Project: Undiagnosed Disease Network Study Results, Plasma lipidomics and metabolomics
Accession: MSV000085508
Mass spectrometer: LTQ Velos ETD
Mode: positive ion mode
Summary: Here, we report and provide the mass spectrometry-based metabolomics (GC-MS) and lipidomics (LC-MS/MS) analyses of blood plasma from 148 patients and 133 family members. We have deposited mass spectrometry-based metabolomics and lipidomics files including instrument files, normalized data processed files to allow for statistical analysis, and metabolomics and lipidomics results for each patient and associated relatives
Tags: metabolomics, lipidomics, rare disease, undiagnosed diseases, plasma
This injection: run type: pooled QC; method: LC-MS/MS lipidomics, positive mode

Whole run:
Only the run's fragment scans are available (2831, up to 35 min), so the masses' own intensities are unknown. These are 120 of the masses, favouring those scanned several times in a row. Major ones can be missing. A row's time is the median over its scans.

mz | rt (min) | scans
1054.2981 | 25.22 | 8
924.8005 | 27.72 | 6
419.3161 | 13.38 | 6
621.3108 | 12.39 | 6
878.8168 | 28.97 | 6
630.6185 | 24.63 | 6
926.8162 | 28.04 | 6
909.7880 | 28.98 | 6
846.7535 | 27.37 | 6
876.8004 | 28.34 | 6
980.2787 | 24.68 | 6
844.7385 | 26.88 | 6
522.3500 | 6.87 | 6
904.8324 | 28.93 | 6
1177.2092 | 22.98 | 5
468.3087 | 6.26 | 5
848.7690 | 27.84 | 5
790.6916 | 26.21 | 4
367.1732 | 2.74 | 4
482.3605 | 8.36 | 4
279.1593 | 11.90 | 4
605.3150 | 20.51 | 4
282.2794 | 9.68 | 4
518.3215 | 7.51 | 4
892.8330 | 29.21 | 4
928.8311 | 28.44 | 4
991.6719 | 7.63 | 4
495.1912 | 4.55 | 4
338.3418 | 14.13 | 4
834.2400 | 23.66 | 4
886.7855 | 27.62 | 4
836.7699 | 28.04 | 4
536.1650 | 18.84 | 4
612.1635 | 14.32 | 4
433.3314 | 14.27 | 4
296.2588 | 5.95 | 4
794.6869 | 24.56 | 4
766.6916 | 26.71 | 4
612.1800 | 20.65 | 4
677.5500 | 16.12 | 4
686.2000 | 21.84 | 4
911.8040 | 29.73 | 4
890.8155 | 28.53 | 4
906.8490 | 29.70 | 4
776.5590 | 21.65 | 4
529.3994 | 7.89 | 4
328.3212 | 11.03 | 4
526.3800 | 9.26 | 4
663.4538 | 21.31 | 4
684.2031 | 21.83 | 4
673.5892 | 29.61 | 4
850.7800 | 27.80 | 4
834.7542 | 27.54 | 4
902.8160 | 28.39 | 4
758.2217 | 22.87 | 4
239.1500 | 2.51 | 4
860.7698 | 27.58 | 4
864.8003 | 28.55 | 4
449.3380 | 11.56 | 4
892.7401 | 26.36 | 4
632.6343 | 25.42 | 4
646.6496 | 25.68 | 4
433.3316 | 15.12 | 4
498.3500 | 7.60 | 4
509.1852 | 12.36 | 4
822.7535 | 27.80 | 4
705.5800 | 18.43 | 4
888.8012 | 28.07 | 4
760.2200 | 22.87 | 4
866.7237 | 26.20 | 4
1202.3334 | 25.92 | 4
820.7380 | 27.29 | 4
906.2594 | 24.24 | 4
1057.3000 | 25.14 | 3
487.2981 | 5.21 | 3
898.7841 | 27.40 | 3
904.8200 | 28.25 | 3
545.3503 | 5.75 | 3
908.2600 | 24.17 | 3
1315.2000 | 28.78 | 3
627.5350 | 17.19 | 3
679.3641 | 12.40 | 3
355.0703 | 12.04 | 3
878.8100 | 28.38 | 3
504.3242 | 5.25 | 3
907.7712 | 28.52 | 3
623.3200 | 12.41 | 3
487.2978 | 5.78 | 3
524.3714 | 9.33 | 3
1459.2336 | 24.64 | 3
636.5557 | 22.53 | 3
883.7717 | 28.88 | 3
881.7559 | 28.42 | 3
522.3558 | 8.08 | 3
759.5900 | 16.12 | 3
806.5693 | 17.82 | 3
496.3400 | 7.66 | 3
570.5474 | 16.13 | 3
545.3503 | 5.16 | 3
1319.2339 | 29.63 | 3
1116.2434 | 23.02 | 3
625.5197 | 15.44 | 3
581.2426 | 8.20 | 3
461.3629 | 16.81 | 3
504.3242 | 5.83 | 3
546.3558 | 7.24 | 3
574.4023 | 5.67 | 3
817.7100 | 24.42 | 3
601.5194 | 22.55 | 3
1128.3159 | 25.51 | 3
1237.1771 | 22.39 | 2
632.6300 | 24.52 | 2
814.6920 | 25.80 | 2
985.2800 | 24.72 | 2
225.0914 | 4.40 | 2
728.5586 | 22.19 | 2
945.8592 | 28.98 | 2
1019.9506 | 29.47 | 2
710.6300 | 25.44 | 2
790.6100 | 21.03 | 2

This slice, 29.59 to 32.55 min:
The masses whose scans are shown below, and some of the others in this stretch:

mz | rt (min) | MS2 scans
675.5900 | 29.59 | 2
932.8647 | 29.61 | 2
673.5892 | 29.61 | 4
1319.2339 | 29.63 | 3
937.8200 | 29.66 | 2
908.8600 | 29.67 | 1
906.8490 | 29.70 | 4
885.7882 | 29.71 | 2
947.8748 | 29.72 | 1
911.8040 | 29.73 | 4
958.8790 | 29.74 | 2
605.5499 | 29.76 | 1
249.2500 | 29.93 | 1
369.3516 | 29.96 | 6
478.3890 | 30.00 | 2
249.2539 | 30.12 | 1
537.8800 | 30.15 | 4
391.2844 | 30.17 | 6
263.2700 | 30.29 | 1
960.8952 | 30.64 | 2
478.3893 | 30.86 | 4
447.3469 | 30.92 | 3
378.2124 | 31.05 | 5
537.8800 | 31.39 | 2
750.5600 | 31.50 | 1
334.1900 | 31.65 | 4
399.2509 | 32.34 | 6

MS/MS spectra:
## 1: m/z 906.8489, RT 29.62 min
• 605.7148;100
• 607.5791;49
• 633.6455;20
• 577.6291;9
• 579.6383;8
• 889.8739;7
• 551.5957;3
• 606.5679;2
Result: Best ion formula, uncertain: C57H112NO6+. This scan alone may not settle the call.

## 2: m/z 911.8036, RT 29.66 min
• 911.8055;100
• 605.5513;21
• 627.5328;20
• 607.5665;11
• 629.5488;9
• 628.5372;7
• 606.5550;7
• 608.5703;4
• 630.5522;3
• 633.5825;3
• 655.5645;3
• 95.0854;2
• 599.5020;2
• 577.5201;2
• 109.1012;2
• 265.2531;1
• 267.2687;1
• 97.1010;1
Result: Ion C57H108NaO6+, likely [M+Na]+ of C57H108O6; structure open. Confidence 0.87.
Fragment ions:
- 95.0854 = C7H11+
- 97.1010 = C7H13+
- 109.1012 = C8H13+
- 265.2531 = C18H33O+
- 267.2687 = C18H35O+
- 577.5201 = C37H69O4+
- 599.5020 = C37H68NaO4+
- 605.5513 = C39H73O4+
- 627.5328 = C39H72NaO4+
- 655.5645 = C41H76NaO4+
- 911.8055 = precursor

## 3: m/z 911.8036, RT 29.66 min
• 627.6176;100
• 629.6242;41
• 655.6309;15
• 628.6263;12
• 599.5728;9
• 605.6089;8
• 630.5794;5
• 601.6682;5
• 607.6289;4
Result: The ion is C57H108NaO6+. This scan alone may not settle the call.

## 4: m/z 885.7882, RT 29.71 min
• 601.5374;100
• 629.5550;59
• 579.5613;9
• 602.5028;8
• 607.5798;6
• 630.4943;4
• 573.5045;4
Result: The ion is C55H106NaO6+. This scan alone may not settle the call.

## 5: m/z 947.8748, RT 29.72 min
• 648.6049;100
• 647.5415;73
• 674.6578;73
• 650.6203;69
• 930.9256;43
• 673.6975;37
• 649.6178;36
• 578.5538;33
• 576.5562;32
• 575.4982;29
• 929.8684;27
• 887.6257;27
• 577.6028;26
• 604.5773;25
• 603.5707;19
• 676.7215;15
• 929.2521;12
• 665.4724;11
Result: Best ion formula, uncertain: C59H115N2O6+. Another ion of the same compound would help confirm this. Confidence 0.61.
Fragment ions:
- 575.4982 = C32H67N2O6+
- 577.6028 = C38H77N2O+
- 603.5707 = C40H75O3+
- 673.6975 = C45H89N2O+
- 929.8684 = C59H113N2O5+ (loss of H2O)

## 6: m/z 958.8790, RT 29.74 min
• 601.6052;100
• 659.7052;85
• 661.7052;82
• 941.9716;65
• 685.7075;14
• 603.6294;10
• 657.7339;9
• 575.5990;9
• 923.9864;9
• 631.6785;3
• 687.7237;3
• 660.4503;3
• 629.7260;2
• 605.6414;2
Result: Best ion formula, uncertain: C61H116NO6+.

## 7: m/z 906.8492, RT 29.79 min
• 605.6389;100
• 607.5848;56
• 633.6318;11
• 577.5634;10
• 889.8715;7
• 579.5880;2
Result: Elutes with scan 2, and the two masses fit one molecule, C57H108O6, as [M+Na]+ there and [M+NH4]+ here. The ion is then C57H112NO6+.

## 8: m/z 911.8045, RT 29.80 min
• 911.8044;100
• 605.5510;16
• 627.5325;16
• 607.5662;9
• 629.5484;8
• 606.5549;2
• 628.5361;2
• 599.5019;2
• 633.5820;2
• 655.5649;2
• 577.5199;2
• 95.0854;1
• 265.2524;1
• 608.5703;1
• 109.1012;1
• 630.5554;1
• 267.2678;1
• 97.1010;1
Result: Ion C57H108NaO6+, likely [M+Na]+ of C57H108O6; structure open. Confidence 0.87.
Fragment ions:
- 95.0854 = C7H11+
- 97.1010 = C7H13+
- 109.1012 = C8H13+
- 265.2524 = C18H33O+
- 267.2678 = C18H35O+
- 577.5199 = C37H69O4+
- 599.5019 = C37H68NaO4+
- 627.5325 = C39H72NaO4+
- 655.5649 = C41H76NaO4+
- 911.8044 = precursor

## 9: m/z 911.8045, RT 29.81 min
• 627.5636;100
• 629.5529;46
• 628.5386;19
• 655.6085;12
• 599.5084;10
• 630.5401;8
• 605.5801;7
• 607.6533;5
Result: The ion is C57H108NaO6+. This scan alone may not settle the call.

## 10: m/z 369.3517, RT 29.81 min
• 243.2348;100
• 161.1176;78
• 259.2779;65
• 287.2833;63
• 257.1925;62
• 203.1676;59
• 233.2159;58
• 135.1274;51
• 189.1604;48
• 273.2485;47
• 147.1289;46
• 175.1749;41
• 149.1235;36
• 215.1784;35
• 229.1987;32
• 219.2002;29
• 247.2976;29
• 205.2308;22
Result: Best ion formula, uncertain: C27H45+. This scan alone may not settle the call. Much of the strong signal is not assigned to this ion.

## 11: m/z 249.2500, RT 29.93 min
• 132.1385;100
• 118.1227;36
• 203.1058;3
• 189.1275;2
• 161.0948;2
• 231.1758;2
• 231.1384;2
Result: Formula: undetermined. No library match.

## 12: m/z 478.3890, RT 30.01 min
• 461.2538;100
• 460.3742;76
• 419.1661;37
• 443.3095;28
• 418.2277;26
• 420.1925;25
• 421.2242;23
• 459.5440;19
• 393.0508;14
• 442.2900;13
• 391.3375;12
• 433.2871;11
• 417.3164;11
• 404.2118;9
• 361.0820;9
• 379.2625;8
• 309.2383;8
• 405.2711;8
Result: Best ion formula, uncertain: C29H52NO4+.

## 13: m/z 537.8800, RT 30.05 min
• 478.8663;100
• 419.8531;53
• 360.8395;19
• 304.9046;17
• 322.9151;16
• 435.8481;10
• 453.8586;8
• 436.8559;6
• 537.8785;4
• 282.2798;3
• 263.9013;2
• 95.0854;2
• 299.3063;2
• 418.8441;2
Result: Likely inorganic or metal-containing ion. Confidence 0.80.

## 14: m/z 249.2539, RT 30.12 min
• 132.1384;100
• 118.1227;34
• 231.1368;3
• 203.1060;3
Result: By mass alone: 132.1384 C7H18NO+, 118.1227 C6H16NO+. Formula: undetermined. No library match.

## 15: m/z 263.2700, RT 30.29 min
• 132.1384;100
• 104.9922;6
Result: Best ion formula, uncertain: C14H35N2O2+. Confidence 0.74.
Fragment ions:
- 132.1384 = C7H18NO+

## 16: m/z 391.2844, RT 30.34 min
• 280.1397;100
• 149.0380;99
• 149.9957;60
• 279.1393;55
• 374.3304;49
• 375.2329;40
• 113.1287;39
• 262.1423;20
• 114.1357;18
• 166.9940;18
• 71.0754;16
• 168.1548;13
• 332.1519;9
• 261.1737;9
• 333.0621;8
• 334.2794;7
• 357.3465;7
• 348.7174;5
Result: Best ion formula, uncertain: C24H39O4+. This scan alone may not settle the call. Much of the strong signal is not assigned to this ion.

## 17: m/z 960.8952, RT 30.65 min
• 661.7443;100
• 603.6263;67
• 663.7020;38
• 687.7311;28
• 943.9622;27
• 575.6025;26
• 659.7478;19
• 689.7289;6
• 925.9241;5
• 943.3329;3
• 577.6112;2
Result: Best ion formula, uncertain: C61H118NO6+. Confidence 0.79.
Fragment ions:
- 663.7020 = C45H91O2+

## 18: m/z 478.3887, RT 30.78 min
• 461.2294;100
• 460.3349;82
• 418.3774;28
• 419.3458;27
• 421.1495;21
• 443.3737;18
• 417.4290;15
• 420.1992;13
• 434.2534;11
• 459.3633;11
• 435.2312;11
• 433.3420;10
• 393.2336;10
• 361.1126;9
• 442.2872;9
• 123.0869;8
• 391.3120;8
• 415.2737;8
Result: Best ion formula, uncertain: C29H52NO4+. This scan alone may not settle the call.

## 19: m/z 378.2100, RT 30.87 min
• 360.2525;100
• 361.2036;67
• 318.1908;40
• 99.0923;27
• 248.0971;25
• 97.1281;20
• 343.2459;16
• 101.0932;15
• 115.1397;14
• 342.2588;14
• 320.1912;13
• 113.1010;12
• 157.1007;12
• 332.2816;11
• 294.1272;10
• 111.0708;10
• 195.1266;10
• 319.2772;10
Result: By mass alone: 157.1007 C12H13+, 99.0923 C5H11N2+. Formula: undetermined. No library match.

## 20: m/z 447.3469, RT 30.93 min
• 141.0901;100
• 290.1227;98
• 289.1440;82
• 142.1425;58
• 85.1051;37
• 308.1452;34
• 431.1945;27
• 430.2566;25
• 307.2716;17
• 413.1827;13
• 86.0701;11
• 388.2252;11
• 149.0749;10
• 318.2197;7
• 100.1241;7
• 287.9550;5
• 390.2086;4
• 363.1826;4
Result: Best ion formula, uncertain: C28H47O4+. Much of the strong signal is not assigned to this ion.

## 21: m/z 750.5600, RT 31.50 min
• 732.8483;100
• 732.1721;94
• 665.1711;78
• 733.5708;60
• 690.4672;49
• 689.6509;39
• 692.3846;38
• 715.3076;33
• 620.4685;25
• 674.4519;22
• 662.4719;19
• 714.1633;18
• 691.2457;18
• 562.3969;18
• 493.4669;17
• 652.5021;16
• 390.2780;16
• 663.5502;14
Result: Formula: undetermined. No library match.

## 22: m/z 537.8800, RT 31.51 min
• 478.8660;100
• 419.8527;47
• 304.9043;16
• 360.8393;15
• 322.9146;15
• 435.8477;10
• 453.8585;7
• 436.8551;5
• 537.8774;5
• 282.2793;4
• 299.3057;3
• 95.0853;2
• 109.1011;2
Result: Likely inorganic or metal-containing ion. Confidence 0.80.

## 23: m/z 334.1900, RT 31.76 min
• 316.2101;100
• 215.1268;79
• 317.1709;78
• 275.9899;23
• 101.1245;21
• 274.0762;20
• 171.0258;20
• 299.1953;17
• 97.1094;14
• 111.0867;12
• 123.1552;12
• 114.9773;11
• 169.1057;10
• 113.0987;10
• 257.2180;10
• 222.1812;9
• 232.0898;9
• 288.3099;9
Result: Formula: undetermined. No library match.

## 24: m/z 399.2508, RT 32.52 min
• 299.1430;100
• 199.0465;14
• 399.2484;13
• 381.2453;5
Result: The ion is C18H40O7P+. This scan alone may not settle the call. Much of the strong signal is not assigned to this ion.

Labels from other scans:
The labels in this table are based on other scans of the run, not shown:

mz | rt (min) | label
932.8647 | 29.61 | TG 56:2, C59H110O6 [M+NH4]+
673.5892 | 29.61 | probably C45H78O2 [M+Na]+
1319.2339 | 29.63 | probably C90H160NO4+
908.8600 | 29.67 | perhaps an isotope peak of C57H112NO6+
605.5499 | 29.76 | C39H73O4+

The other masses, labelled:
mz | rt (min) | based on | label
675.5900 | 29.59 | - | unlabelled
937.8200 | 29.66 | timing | probably [M+Na]+ of the molecule that gives 932.8647 (TG 56:2)
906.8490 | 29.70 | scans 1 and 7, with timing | probably [M+NH4]+ of the molecule that gives 911.8040 (C57H108O6)
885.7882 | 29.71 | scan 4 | probably C55H106NaO6+
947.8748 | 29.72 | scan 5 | tentatively C59H115N2O6+
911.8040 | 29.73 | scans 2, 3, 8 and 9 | probably C57H108O6 [M+Na]+
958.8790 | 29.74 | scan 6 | tentatively C61H116NO6+
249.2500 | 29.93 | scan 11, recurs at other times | unlabelled (perhaps background, or a peak's tail)
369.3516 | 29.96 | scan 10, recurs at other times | tentatively C27H45+ (the spectrum may be mixed) (perhaps background, or a peak's tail)
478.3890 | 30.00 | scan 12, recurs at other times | tentatively C29H52NO4+ (perhaps background, or a peak's tail)
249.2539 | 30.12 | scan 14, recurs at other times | unlabelled (perhaps background, or a peak's tail)
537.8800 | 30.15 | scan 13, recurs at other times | probably an inorganic or metal-containing ion (perhaps background, or a peak's tail)
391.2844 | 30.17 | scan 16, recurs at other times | tentatively C24H39O4+ (the spectrum may be mixed) (perhaps background, or a peak's tail)
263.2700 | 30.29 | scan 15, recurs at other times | tentatively C14H35N2O2+ (perhaps background, or a peak's tail)
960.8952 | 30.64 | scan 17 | tentatively C61H118NO6+
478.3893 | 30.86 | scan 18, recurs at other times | tentatively C29H52NO4+ (perhaps background, or a peak's tail)
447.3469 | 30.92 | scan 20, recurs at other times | tentatively C28H47O4+ (the spectrum may be mixed) (perhaps background, or a peak's tail)
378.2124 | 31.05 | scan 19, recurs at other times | unlabelled (perhaps background, or a peak's tail)
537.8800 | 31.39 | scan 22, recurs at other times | probably an inorganic or metal-containing ion (perhaps background, or a peak's tail)
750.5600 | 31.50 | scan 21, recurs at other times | unlabelled (perhaps background, or a peak's tail)
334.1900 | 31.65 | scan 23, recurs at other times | unlabelled (perhaps background, or a peak's tail)
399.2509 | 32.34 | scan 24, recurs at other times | probably C18H40O7P+ (the spectrum may be mixed) (perhaps background, or a peak's tail)

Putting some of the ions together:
- At 29.61 min, 2 masses probably come from one molecule, TG 56:2 (C59H110O6): 932.8647 [M+NH4]+ and 937.8200 [M+Na]+.
- At 29.73 min, 2 masses probably come from one molecule, C57H108O6: 911.8040 [M+Na]+ and 906.8490 [M+NH4]+.